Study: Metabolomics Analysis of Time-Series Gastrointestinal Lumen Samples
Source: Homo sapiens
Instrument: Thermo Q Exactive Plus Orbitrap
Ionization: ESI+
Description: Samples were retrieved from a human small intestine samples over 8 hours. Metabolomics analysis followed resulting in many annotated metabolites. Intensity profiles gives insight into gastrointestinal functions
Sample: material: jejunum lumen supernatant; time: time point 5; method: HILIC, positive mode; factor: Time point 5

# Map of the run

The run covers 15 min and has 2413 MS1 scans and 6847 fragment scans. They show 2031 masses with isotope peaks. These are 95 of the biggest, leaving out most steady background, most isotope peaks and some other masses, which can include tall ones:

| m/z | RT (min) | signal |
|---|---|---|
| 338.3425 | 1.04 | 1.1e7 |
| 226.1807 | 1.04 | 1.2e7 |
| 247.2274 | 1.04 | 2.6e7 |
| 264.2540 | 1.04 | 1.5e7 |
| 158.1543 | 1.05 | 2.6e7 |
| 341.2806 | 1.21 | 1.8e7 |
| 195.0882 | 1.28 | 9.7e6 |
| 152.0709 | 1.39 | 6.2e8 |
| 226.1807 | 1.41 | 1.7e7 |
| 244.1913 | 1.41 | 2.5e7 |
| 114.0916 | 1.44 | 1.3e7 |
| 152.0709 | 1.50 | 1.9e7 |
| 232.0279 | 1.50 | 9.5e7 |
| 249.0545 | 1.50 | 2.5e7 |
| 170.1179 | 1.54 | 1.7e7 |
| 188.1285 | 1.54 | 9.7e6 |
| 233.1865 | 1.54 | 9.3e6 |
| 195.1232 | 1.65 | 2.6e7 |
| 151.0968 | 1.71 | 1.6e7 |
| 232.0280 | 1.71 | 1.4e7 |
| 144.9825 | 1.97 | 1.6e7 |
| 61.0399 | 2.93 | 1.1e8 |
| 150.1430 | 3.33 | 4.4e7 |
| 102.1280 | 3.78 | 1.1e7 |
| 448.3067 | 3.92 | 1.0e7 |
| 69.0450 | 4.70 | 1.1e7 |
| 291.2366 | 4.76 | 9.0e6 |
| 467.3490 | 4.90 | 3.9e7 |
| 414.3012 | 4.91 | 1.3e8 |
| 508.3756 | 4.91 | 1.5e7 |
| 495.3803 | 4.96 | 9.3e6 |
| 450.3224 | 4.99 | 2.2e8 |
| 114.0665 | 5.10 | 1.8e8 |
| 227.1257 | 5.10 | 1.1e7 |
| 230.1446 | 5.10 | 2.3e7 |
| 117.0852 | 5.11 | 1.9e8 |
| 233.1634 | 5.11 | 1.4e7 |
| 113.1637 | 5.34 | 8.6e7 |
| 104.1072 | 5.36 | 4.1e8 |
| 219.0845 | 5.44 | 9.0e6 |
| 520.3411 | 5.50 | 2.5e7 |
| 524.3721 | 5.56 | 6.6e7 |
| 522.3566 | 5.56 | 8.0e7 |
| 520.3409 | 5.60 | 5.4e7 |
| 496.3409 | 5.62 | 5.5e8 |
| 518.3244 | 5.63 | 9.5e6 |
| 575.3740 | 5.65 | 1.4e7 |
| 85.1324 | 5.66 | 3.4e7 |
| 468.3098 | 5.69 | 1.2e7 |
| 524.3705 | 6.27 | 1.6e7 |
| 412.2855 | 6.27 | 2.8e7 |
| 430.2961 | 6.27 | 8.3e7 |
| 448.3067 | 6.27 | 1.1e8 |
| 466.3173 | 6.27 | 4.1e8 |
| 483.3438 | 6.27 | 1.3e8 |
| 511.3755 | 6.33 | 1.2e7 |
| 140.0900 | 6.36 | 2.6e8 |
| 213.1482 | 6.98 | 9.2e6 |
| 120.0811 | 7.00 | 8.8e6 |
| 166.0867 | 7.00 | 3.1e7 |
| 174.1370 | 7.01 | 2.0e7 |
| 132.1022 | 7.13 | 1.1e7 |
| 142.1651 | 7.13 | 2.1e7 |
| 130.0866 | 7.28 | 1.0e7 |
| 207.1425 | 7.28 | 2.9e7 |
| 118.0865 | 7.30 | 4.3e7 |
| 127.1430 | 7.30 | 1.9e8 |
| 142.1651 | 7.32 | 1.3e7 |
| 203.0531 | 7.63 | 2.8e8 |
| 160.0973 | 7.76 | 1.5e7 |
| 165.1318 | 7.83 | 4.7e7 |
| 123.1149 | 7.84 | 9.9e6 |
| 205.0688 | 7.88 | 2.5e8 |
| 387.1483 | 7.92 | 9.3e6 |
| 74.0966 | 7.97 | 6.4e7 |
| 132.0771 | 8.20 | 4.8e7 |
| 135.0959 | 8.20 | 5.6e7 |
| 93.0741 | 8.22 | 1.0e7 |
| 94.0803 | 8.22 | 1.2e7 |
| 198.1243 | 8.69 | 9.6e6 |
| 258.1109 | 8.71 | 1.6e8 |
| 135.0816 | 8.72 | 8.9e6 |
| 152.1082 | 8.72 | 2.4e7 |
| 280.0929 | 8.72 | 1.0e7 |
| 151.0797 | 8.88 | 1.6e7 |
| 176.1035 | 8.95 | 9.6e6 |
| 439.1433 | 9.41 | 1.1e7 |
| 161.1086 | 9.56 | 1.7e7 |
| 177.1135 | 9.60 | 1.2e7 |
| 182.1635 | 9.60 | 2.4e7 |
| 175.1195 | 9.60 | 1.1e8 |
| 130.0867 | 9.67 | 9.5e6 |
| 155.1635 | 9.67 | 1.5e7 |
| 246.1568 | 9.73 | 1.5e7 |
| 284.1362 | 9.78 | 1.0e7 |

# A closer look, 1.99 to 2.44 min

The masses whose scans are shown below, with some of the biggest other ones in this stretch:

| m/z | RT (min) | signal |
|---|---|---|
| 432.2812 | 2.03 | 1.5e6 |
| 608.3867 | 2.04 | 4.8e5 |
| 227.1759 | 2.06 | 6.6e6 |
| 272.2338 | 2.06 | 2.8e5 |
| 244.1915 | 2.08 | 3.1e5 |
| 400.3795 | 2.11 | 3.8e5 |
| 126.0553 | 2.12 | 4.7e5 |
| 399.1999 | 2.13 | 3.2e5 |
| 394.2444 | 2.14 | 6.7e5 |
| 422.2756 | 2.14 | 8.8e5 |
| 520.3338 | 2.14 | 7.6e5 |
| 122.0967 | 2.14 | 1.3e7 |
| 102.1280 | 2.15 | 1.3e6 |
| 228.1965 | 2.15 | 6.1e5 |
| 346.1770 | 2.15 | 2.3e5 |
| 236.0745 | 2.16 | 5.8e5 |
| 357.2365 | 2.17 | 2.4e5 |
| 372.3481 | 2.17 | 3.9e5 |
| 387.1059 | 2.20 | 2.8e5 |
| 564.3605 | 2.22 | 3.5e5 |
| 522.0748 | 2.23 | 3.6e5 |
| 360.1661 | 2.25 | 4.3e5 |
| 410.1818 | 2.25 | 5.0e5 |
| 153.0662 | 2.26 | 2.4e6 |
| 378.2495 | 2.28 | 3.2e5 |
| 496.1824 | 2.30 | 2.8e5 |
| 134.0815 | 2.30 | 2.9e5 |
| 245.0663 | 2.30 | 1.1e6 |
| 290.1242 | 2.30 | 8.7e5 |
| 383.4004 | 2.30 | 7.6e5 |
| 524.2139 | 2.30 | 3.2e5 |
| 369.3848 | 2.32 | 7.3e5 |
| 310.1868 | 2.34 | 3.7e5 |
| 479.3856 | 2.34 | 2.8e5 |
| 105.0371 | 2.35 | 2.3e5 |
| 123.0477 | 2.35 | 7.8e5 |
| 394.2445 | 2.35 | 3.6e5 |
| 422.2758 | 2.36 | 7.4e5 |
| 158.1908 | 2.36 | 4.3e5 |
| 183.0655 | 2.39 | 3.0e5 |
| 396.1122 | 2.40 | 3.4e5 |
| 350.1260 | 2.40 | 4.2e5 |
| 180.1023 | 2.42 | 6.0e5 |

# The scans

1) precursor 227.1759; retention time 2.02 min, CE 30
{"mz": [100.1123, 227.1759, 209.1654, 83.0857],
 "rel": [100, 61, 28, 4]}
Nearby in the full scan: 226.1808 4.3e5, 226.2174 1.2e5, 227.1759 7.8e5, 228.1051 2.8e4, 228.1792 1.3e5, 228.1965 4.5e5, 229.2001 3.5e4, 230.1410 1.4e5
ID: Composition C12H23N2O2+; not identified further.
Assigned peaks: 227.1759 = precursor | 209.1654 = C12H21N2O+ (loss of H2O) | 100.1123 = C6H14N+ | 83.0857 = C6H11+

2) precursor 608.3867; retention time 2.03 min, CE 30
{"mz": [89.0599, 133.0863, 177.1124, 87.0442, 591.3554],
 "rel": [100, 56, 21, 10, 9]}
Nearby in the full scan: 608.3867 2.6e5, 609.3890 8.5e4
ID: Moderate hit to HO-PEG13-OH, OCCOCCOCCOCCOCCOCCOCCOCCOCCOCCOCCOCCOCCO; C26H54O14 as [M+NH4]+. The formula is firmer than the structure.
Assigned peaks: 177.1124 = C8H17O4+ | 133.0863 = C6H13O3+ | 89.0599 = C4H9O2+ | 87.0442 = C4H7O2+

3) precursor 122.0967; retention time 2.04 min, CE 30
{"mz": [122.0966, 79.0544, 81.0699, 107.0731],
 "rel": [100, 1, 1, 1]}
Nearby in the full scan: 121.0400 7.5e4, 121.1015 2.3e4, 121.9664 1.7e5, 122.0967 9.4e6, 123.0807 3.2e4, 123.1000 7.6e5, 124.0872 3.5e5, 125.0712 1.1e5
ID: Composition C8H12N+; not identified further.
Assigned peaks: 122.0966 = precursor | 107.0731 = C7H9N+• | 81.0699 = C6H9+ (loss of C2H3N) | 79.0544 = C6H7+ (loss of C2H5N)

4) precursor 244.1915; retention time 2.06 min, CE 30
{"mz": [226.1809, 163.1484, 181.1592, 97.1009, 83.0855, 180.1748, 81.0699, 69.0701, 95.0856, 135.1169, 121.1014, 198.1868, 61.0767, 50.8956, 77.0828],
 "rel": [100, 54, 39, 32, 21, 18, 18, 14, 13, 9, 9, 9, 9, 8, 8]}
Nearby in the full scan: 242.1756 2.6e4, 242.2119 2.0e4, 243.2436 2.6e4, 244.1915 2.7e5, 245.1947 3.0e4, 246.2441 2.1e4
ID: C13H26NO3+; most likely C13H25NO3 as [M+H]+. No structure assigned. Likely class: Fatty Acyls.
Assigned peaks: 226.1809 = C13H24NO2+ (loss of H2O) | 181.1592 = C12H21O+ (loss of CH5NO2) | 180.1748 = C12H22N+ (loss of CH2O2 + H2O) | 163.1484 = C12H19+ | 135.1169 = C10H15+ | 121.1014 = C9H13+ | 97.1009 = C7H13+ | 95.0856 = C7H11+ | 83.0855 = C6H11+ | 81.0699 = C6H9+ | 69.0701 = C5H9+
Possible structures for C13H25NO3 [M+H]+ (probability): 12-formamidododecanoic acid, O=CNCCCCCCCCCCCC(=O)O (16%) | N-Undecanoylglycine, CCCCCCCCCCC(=O)NCC(=O)O (9%) | 13-amino-13-oxotridecanoic acid, NC(=O)CCCCCCCCCCCC(=O)O (in silico) (3%) | not listed (72%)

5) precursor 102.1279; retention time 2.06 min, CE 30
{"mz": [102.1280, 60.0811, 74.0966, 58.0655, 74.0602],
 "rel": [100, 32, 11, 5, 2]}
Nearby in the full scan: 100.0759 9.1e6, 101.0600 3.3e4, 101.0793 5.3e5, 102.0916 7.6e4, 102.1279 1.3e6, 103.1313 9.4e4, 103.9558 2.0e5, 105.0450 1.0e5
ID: Composition C6H16N+; not identified further. Likely class: Organonitrogen compounds.
Assigned peaks: 102.1280 = precursor | 74.0966 = C4H12N+ (loss of C2H4) | 60.0811 = C3H10N+ (loss of C3H6) | 58.0655 = C3H8N+ (loss of C3H8)

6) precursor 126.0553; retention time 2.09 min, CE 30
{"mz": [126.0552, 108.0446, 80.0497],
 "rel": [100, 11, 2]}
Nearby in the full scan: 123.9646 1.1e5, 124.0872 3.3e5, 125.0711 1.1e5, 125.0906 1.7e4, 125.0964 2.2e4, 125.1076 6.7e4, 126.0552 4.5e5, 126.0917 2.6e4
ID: C6H8NO2+; most likely C6H7NO2 as [M+H]+. No structure assigned.
Assigned peaks: 126.0552 = precursor | 108.0446 = C6H6NO+ (loss of H2O) | 80.0497 = C5H6N+ (loss of CH2O2)

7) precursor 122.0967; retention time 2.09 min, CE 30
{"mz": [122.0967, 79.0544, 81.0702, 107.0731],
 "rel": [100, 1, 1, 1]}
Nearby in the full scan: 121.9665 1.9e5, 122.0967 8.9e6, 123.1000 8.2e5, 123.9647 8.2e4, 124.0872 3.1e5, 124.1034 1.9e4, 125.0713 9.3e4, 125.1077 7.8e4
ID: Composition C8H12N+; not identified further.
Assigned peaks: 122.0967 = precursor | 107.0731 = C7H9N+• | 81.0702 = C6H9+ (loss of C2H3N) | 79.0544 = C6H7+ (loss of C2H5N)

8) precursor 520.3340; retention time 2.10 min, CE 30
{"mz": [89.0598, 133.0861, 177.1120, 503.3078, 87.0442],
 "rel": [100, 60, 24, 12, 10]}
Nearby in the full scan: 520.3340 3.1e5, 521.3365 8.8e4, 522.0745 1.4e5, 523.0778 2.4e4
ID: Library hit: undecaethylene glycol; C22H46O12; [M+NH4]+; OCCOCCOCCOCCOCCOCCOCCOCCOCCOCCOCCO. (Organic oxygen compounds > Organooxygen compounds).
Assigned peaks: 503.3078 = C22H47O12+ (loss of NH3) | 177.1120 = C8H17O4+ (piece *CCOCCOCCOCCO) | 133.0861 = C6H13O3+ (piece *CCOCCOCCO) | 89.0598 = C4H9O2+ (piece *CCOCCO) | 87.0442 = C4H7O2+

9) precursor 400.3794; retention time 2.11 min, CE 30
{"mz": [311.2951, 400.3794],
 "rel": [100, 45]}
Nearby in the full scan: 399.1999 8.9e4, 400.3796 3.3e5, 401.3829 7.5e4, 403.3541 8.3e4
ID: Tentative composition C24H50NO3+.
Assigned peaks: 400.3794 = precursor | 311.2951 = C20H39O2+ (loss of C4H11NO)

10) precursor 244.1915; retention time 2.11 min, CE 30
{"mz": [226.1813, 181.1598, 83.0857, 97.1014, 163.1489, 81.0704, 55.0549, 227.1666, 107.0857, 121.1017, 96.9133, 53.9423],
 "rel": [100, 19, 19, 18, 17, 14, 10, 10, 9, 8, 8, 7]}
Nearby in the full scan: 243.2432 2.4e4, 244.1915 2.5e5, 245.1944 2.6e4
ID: Composition C13H26NO3+; not identified further. Likely class: Fatty Acyls.
Assigned peaks: 226.1813 = C13H24NO2+ (loss of H2O) | 181.1598 = C12H21O+ (loss of CH5NO2) | 163.1489 = C12H19+ | 121.1017 = C9H13+ | 107.0857 = C8H11+ | 97.1014 = C7H13+ | 83.0857 = C6H11+ | 81.0704 = C6H9+ | 55.0549 = C4H7+

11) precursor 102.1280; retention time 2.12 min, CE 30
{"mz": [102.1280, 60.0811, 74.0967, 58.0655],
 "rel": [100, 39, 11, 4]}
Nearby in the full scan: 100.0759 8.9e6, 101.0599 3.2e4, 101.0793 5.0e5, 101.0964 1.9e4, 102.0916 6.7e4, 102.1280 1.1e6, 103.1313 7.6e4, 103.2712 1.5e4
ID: Composition C6H16N+; not identified further. Likely class: Organonitrogen compounds.
Assigned peaks: 102.1280 = precursor | 74.0967 = C4H12N+ (loss of C2H4) | 60.0811 = C3H10N+ (loss of C3H6) | 58.0655 = C3H8N+ (loss of C3H8)

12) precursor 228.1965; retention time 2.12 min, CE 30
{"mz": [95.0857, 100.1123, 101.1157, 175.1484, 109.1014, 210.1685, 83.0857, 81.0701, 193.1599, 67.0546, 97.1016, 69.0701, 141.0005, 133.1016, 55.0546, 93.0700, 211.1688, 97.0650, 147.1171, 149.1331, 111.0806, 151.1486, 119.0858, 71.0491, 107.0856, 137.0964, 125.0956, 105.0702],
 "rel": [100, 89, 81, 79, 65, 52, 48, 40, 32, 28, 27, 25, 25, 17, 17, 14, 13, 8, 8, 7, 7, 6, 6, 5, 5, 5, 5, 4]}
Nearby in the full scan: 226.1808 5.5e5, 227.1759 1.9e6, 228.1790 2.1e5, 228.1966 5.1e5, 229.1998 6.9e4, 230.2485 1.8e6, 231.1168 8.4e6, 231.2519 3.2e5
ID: Composition C13H26NO2+; not identified further.
Assigned peaks: 193.1599 = C13H21O+ (loss of H2O + NH3) | 175.1484 = C13H19+ (loss of 2 H2O + NH3) | 151.1486 = C11H19+ (loss of C2H7NO2) | 149.1331 = C11H17+ | 147.1171 = C11H15+ | 133.1016 = C10H13+ | 125.0956 = C8H13O+ | 119.0858 = C9H11+ | 111.0806 = C7H11O+ | 109.1014 = C8H13+ | 107.0856 = C8H11+ | 105.0702 = C8H9+ | 100.1123 = C6H14N+ | 97.1016 = C7H13+ | 97.0650 = C6H9O+ | 95.0857 = C7H11+ | 93.0700 = C7H9+ | 83.0857 = C6H11+ | 81.0701 = C6H9+ | 71.0491 = C4H7O+ | 69.0701 = C5H9+ | 67.0546 = C5H7+ | 55.0546 = C4H7+

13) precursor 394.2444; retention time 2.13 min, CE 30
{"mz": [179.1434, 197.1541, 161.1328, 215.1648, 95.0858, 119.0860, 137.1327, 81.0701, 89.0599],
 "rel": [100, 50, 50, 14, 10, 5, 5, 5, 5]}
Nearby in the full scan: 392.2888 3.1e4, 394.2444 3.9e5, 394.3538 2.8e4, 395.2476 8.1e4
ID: C18H36NO8+; most likely C18H32O8 as [M+NH4]+. No structure assigned.
Assigned peaks: 215.1648 = C12H23O3+ | 197.1541 = C12H21O2+ | 179.1434 = C12H19O+ | 161.1328 = C12H17+ | 137.1327 = C10H17+ | 119.0860 = C9H11+ | 95.0858 = C7H11+ | 89.0599 = C4H9O2+ | 81.0701 = C6H9+

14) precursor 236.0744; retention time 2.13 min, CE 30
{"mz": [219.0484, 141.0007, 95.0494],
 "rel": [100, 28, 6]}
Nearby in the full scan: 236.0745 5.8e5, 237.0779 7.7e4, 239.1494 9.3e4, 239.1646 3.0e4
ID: C12H10O2S, seen as [M+NH4]+; assigned to Diphenylsulfone, O=S(=O)(c1ccccc1)c1ccccc1. Likely class: Benzene and substituted derivatives.
Assigned peaks: 219.0484 = C12H11O2S+ (loss of NH3) | 141.0007 = C6H5O2S+ (piece *S(=O)(=O)c1ccccc1) | 95.0494 = C6H7O+
Possible structures for C12H10O2S [M+NH4]+ (probability): Diphenylsulfone, O=S(=O)(c1ccccc1)c1ccccc1 (95%) | not listed (5%)

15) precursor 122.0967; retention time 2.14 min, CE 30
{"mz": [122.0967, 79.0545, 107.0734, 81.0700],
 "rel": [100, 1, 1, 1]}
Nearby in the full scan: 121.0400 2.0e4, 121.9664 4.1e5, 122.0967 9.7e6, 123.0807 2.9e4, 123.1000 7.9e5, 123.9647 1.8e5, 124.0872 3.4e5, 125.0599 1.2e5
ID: Composition C8H12N+; not identified further.
Assigned peaks: 122.0967 = precursor | 107.0734 = C7H9N+• | 81.0700 = C6H9+ (loss of C2H3N) | 79.0545 = C6H7+ (loss of C2H5N)

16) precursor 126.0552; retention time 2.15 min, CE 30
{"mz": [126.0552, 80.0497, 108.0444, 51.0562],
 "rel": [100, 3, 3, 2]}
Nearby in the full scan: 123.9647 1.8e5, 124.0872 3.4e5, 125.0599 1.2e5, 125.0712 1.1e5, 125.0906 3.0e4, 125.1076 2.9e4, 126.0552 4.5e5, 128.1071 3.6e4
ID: C6H8NO2+; most likely C6H7NO2 as [M+H]+. No structure assigned.
Assigned peaks: 126.0552 = precursor | 108.0444 = C6H6NO+ (loss of H2O) | 80.0497 = C5H6N+ (loss of CH2O2)

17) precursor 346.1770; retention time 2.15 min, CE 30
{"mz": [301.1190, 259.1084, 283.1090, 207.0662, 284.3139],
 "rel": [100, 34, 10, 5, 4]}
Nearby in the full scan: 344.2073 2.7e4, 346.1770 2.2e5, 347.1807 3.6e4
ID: Tentative composition C18H24N3O4+.
Assigned peaks: 301.1190 = C16H17N2O4+ (loss of C2H7N) | 283.1090 = C16H15N2O3+ | 259.1084 = C14H15N2O3+ (loss of C4H9NO) | 207.0662 = C11H11O4+

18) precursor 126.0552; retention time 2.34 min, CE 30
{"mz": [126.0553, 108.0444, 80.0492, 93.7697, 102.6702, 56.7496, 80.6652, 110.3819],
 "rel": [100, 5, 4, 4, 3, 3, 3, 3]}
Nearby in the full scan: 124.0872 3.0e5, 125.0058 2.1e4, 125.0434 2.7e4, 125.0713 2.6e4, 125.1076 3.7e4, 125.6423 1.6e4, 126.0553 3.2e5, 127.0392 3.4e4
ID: C6H8NO2+; most likely C6H7NO2 as [M+H]+. No structure assigned.

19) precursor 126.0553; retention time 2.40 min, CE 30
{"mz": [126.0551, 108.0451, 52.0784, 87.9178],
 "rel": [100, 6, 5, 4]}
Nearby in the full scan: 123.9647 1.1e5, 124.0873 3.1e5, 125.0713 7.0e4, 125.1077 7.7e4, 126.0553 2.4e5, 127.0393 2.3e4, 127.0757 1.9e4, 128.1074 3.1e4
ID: Composition C6H8NO2+; not identified further.

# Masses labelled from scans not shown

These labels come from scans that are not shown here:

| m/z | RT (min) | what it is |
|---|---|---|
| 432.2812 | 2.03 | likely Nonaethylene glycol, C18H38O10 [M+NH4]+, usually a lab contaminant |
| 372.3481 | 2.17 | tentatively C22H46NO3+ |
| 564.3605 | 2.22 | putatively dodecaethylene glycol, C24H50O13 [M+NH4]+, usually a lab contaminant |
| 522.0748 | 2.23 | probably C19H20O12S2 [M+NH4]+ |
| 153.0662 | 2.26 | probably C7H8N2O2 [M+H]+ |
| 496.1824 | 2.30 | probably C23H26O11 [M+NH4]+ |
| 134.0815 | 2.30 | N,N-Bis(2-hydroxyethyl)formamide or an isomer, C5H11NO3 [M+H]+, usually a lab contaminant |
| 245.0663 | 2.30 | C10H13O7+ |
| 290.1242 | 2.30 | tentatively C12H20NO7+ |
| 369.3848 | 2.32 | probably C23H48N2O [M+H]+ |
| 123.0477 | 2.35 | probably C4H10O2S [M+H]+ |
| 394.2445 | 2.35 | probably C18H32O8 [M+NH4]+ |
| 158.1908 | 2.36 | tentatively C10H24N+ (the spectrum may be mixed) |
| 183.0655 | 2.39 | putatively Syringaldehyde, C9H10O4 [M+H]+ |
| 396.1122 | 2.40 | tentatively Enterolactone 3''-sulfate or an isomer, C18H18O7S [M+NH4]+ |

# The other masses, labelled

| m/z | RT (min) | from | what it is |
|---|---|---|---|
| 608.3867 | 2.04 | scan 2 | tentatively HO-PEG13-OH or an isomer, C26H54O14 [M+NH4]+, usually a lab contaminant |
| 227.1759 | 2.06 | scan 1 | C12H23N2O2+ |
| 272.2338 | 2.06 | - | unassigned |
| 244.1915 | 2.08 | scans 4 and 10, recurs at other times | probably C13H25NO3 [M+H]+ (perhaps background, or a peak's tail) |
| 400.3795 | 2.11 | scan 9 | tentatively C24H50NO3+ |
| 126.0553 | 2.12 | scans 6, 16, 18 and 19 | probably C6H7NO2 [M+H]+ |
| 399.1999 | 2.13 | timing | probably [M+Na]+ of the molecule that gives 394.2444 (C18H32O8) |
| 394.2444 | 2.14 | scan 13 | probably C18H32O8 [M+NH4]+ |
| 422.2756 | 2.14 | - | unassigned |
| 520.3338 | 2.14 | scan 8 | putatively undecaethylene glycol, C22H46O12 [M+NH4]+, usually a lab contaminant |
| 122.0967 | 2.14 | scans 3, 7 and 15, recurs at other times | C8H12N+ (perhaps background, or a peak's tail) |
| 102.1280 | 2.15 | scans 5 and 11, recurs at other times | C6H16N+ (perhaps background, or a peak's tail) |
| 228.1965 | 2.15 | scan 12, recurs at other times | C13H26NO2+ (perhaps background, or a peak's tail) |
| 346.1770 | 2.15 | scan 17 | tentatively C18H24N3O4+ |
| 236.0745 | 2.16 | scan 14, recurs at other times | Diphenylsulfone, C12H10O2S [M+NH4]+, usually a lab contaminant (perhaps background, or a peak's tail) |
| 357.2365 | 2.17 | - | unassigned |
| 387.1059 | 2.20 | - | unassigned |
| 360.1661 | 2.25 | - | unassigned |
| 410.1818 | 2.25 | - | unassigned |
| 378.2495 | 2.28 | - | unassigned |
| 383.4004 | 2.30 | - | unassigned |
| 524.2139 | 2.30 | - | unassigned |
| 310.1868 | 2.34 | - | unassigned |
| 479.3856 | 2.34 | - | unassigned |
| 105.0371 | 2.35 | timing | probably [M+H-H2O]+ of the molecule that gives 123.0477 (C4H10O2S) |
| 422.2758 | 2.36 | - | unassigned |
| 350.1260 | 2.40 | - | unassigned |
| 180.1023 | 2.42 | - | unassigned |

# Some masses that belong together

- At 2.14 min, 2 masses probably come from one molecule, C18H32O8: 394.2444 [M+NH4]+ and 399.1999 [M+Na]+.
- At 2.35 min, 2 masses probably come from one molecule, C4H10O2S: 123.0477 [M+H]+ and 105.0371 [M+H-H2O]+.